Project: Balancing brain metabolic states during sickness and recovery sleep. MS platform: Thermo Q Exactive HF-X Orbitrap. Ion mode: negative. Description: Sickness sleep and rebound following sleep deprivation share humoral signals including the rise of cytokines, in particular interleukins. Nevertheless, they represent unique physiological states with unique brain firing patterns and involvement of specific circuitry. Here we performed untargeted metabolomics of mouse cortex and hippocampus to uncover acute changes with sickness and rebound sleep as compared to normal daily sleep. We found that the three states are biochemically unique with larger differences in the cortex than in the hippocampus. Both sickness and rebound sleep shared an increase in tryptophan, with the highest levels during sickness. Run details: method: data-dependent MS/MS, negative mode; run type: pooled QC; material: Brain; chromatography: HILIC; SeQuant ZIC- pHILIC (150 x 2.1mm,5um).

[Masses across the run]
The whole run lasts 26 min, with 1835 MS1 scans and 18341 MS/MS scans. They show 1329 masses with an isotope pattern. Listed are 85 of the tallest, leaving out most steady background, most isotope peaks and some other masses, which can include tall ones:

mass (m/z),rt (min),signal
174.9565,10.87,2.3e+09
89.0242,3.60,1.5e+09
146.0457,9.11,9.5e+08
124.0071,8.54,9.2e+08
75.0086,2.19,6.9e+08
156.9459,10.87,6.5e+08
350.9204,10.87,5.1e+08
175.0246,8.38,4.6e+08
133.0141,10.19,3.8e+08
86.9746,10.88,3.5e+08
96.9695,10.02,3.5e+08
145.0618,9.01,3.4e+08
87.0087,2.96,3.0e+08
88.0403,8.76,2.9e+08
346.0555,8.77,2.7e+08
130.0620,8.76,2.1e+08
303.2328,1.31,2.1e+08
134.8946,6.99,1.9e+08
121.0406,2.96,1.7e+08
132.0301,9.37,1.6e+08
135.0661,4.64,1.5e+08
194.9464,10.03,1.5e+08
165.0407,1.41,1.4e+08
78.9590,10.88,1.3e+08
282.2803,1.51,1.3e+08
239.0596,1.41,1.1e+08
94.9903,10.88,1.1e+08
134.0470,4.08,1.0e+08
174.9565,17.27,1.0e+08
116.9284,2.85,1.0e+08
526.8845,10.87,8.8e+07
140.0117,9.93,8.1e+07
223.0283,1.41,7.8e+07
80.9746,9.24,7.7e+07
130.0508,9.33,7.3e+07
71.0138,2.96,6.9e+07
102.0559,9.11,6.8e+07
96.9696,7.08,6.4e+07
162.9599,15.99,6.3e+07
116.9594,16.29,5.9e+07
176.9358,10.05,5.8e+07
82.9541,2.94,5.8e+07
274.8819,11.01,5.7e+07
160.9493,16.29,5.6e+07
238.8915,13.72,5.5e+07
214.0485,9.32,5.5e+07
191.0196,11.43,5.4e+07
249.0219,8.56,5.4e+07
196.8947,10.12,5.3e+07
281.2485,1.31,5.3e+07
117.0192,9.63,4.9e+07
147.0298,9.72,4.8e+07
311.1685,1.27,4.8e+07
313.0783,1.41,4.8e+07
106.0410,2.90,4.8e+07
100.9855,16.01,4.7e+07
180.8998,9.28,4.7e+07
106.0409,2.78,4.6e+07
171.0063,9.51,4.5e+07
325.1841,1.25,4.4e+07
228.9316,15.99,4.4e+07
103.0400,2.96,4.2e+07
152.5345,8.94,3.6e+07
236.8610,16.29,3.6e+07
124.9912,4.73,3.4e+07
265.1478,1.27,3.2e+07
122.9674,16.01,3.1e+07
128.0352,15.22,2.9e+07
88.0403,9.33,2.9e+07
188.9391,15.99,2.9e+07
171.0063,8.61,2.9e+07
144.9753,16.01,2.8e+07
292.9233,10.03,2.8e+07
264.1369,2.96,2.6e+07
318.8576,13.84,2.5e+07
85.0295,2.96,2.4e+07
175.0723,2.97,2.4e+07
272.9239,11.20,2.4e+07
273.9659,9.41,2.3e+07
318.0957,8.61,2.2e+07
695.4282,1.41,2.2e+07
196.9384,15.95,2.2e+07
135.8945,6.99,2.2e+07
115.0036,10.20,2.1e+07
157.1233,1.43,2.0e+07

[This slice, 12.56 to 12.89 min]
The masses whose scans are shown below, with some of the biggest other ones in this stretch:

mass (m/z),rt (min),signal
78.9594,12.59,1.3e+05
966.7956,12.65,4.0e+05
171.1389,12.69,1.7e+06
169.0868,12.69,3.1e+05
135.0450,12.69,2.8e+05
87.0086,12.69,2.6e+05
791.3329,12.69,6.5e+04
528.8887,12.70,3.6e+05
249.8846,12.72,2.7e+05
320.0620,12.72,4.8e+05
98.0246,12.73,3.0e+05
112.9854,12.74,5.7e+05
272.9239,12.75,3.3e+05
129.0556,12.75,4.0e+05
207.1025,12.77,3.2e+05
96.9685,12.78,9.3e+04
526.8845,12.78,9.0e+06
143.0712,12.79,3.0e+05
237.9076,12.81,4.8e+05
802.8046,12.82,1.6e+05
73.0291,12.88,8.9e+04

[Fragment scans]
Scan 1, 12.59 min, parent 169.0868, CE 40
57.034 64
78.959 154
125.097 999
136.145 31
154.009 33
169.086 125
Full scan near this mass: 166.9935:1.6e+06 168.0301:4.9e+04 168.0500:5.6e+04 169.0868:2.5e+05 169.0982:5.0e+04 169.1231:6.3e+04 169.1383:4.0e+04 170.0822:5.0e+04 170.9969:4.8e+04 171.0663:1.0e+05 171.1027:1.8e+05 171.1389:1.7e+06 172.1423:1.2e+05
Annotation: Ion C9H13O3-, likely [M-H]- of C9H14O3; structure open.
Peak formulas, by exact mass: 57.034: C3H5O- (C6H8O2 lost) | 125.097: C8H13O- (CO2 lost) | 169.086: C9H13O3- precursor

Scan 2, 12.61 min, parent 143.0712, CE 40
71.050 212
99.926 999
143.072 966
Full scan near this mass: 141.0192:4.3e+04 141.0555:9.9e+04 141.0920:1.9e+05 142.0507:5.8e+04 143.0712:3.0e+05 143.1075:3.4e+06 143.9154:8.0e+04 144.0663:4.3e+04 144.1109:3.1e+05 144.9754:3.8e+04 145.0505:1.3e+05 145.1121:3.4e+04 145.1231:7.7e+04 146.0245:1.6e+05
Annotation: Composition C7H11O3-; not identified further. A better scan would help confirm this. The spectrum may be mixed.

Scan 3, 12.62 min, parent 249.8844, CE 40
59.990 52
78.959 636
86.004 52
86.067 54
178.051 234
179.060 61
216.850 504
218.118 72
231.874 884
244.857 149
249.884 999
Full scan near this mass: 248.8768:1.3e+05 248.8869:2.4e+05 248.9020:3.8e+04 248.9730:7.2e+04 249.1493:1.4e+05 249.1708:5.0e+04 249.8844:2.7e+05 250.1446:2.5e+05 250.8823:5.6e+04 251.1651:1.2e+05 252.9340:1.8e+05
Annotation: Likely inorganic or metal-containing ion.

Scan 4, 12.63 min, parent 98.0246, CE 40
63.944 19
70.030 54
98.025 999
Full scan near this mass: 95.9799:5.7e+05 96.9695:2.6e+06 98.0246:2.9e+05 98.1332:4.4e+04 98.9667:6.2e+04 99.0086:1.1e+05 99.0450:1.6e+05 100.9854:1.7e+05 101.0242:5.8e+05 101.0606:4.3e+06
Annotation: Composition C4H4NO2-; not identified further. A better scan would help confirm this.
Peak formulas, by exact mass: 70.030: C3H4NO- (CO lost) | 98.025: C4H4NO2- precursor

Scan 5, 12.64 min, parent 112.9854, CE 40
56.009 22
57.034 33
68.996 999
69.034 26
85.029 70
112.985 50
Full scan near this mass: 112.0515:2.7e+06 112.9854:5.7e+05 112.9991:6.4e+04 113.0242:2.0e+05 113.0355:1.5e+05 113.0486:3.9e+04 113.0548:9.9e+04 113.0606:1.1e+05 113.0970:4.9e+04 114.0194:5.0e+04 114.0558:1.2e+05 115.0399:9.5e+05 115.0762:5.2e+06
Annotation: Tentatively Trifluoroacetic acid, O=C(O)C(F)(F)F or a related isomer (C2HF3O2, [M-H]-). The spectrum may be mixed.
Peak formulas, by exact mass: 68.996: CF3- (CO2 lost) | 112.985: C2F3O2- precursor
Ranked candidates for C2HF3O2 [M-H]-: Trifluoroacetic acid, O=C(O)C(F)(F)F, p=49% | not listed, p=51%

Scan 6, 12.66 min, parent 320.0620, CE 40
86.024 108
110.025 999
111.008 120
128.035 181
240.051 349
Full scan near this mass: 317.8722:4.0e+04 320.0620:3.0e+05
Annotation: Ion C11H14NO10-, likely [M-H]- of C11H15NO10; structure open.
Peak formulas, by exact mass: 86.024: C3H4NO2- | 110.025: C5H4NO2- | 111.008: C5H3O3- | 128.035: C5H6NO3- (C6H8O7 lost) | 240.051: C10H10NO6- (CH4O4 lost)
Ranked candidates for C11H15NO10 [M-H]-: O=C(O)CCC(NC(=O)CC(O)(CC(=O)O)C(=O)O)C(=O)O, p=47% | O=C(O)CCC(NC(=O)C(O)(CC(=O)O)CC(=O)O)C(=O)O, p=30% | not listed, p=23%

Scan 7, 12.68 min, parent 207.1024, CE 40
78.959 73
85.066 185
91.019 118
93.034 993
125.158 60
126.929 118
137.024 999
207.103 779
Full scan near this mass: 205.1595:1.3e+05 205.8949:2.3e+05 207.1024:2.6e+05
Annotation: Ion C12H15O3-, likely [M-H]- of C12H16O3; structure open.
Peak formulas, by exact mass: 85.066: C5H9O- (C7H6O2 lost) | 93.034: C6H5O- (C6H10O2 lost) | 137.024: C7H5O3- (C5H10 lost) | 207.103: C12H15O3- precursor
Ranked candidates for C12H16O3 [M-H]-: Isoamyl salicylate, CC(C)CCOC(=O)c1ccccc1O, p=32% | Amyl salicylate, CCCCCOC(=O)c1ccccc1O, p=21% | 2-methylbutyl 2-hydroxybenzoate, CCC(C)COC(=O)c1ccccc1O, p=4% | not listed, p=43%

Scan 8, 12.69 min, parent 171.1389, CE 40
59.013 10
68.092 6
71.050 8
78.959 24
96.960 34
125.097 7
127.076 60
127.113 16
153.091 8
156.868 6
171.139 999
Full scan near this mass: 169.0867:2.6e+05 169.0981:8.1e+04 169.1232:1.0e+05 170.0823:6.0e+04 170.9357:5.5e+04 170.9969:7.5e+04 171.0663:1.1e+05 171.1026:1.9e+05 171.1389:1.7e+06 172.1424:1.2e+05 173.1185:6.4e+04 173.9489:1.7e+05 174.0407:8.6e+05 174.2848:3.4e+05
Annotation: Ion C10H19O2-, likely [M-H]- of C10H20O2; structure open.
Peak formulas, by exact mass: 59.013: C2H3O2- (C8H16 lost) | 71.050: C4H7O- (C6H12O lost) | 125.097: C8H13O- (C2H6O lost) | 127.076: C7H11O2- (C3H8 lost) | 127.113: C8H15O- (C2H4O lost) | 171.139: C10H19O2- precursor

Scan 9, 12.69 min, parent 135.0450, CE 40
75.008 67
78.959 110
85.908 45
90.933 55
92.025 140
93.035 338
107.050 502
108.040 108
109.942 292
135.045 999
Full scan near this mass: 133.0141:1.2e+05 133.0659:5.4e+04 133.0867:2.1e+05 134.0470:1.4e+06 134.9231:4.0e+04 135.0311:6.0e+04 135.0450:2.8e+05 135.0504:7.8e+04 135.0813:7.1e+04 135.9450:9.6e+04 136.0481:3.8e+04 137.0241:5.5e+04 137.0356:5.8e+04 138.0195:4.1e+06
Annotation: Ion C8H7O2-, likely [M-H]- of C8H8O2; structure open. Class: Benzene and substituted derivatives.
Peak formulas, by exact mass: 93.035: C6H5O- (C2H2O lost) | 107.050: C7H7O- (CO lost) | 135.045: C8H7O2- precursor
Ranked candidates for C8H8O2 [M-H]-: Phenylacetic acid, O=C(O)Cc1ccccc1, p=14% | 2-Hydroxyacetophenone, O=C(CO)c1ccccc1, p=14% | 2'-Hydroxyacetophenone, CC(=O)c1ccccc1O, p=6% | 3-Hydroxyacetophenone, CC(=O)c1cccc(O)c1, p=4% | Methyl benzoate, COC(=O)c1ccccc1, p=3% | not listed, p=59%

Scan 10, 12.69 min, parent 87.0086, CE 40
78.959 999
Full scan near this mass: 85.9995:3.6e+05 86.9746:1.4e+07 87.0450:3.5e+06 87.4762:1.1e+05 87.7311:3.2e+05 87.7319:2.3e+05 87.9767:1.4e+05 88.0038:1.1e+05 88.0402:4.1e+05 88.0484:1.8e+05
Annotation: Tentative composition C3H3O3-. Possibly formed in the source. Much of the strong signal is not assigned to this ion. The spectrum may be mixed.

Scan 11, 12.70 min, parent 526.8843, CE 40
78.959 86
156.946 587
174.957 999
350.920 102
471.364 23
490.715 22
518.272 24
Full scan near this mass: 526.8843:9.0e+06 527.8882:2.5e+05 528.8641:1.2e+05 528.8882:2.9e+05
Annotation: Likely inorganic or metal-containing ion.

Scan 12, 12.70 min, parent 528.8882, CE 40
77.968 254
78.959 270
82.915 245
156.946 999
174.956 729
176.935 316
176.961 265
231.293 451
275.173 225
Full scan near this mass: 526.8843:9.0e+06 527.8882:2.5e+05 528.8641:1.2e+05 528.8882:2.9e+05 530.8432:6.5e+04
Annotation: Likely inorganic or metal-containing ion.

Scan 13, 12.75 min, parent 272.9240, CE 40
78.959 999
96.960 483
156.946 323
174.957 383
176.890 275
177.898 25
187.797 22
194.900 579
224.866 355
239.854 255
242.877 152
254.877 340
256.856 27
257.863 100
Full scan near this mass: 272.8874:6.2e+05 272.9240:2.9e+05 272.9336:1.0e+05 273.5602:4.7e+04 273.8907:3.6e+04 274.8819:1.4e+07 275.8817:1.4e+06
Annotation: Likely inorganic or metal-containing ion. The spectrum may be mixed.

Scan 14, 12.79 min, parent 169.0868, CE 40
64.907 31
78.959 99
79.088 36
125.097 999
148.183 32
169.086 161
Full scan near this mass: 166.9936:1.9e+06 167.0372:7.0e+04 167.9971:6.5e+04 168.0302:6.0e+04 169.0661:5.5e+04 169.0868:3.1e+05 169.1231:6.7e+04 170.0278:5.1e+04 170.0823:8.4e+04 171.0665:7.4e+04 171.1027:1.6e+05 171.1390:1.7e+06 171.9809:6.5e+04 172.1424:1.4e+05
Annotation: Ion C9H13O3-, likely [M-H]- of C9H14O3; structure open.
Peak formulas, by exact mass: 125.097: C8H13O- (CO2 lost) | 169.086: C9H13O3- precursor

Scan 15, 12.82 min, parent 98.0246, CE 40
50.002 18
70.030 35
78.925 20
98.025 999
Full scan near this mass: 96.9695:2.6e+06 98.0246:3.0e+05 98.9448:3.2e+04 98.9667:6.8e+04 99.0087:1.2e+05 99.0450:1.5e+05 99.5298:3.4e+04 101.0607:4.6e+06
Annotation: Composition C4H4NO2-; not identified further.

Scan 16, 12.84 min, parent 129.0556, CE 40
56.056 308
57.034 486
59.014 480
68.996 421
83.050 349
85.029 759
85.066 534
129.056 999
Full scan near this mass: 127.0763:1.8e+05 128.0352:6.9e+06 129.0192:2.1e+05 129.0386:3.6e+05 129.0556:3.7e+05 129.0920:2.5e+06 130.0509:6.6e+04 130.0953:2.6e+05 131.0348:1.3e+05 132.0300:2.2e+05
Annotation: Composition C6H9O3-; not identified further.
Peak formulas, by exact mass: 57.034: C3H5O- (C3H4O2 lost) | 59.014: C2H3O2- (C4H6O lost) | 83.050: C5H7O- (CH2O2 lost) | 85.029: C4H5O2- (C2H4O lost) | 85.066: C5H9O- (CO2 lost) | 129.056: C6H9O3- precursor

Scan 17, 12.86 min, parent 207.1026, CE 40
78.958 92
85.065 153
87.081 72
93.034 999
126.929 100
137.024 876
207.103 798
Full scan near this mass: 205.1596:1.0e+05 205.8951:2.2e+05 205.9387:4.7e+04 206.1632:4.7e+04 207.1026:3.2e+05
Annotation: Ion C12H15O3-, likely [M-H]- of C12H16O3; structure open. Class: Benzene and substituted derivatives.
Peak formulas, by exact mass: 85.065: C5H9O- (C7H6O2 lost) | 87.081: C5H11O- (C7H4O2 lost) | 93.034: C6H5O- (C6H10O2 lost) | 137.024: C7H5O3- (C5H10 lost) | 207.103: C12H15O3- precursor
Ranked candidates for C12H16O3 [M-H]-: Isoamyl salicylate, CC(C)CCOC(=O)c1ccccc1O, p=32% | Amyl salicylate, CCCCCOC(=O)c1ccccc1O, p=21% | 2-methylbutyl 2-hydroxybenzoate, CCC(C)COC(=O)c1ccccc1O, p=4% | not listed, p=43%

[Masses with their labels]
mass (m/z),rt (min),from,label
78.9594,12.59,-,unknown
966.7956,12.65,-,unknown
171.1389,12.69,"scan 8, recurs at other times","probably C10H20O2 [M-H]- (perhaps background, or a peak's tail)"
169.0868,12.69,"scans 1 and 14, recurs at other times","probably C9H14O3 [M-H]- (perhaps background, or a peak's tail)"
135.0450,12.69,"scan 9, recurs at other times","probably C8H8O2 [M-H]- (perhaps background, or a peak's tail)"
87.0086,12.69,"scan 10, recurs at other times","tentatively C3H3O3- (the spectrum may be mixed) (perhaps background, or a peak's tail)"
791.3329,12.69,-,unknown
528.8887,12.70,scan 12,probably an inorganic or metal-containing ion
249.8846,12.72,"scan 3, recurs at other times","probably an inorganic or metal-containing ion (perhaps background, or a peak's tail)"
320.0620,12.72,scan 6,probably C11H15NO10 [M-H]-
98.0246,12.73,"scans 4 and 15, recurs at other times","probably C4H4NO2- (perhaps background, or a peak's tail)"
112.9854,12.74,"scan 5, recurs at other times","tentatively Trifluoroacetic acid or an isomer, C2HF3O2 [M-H]- (the spectrum may be mixed), usually a lab contaminant (perhaps background, or a peak's tail)"
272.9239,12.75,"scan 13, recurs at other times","probably an inorganic or metal-containing ion (perhaps background, or a peak's tail)"
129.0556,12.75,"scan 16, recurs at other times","C6H9O3- (perhaps background, or a peak's tail)"
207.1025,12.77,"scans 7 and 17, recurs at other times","probably C12H16O3 [M-H]- (perhaps background, or a peak's tail)"
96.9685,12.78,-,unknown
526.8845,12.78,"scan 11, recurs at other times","probably an inorganic or metal-containing ion (perhaps background, or a peak's tail)"
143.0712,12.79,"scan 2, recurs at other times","probably C7H11O3- (the spectrum may be mixed) (perhaps background, or a peak's tail)"
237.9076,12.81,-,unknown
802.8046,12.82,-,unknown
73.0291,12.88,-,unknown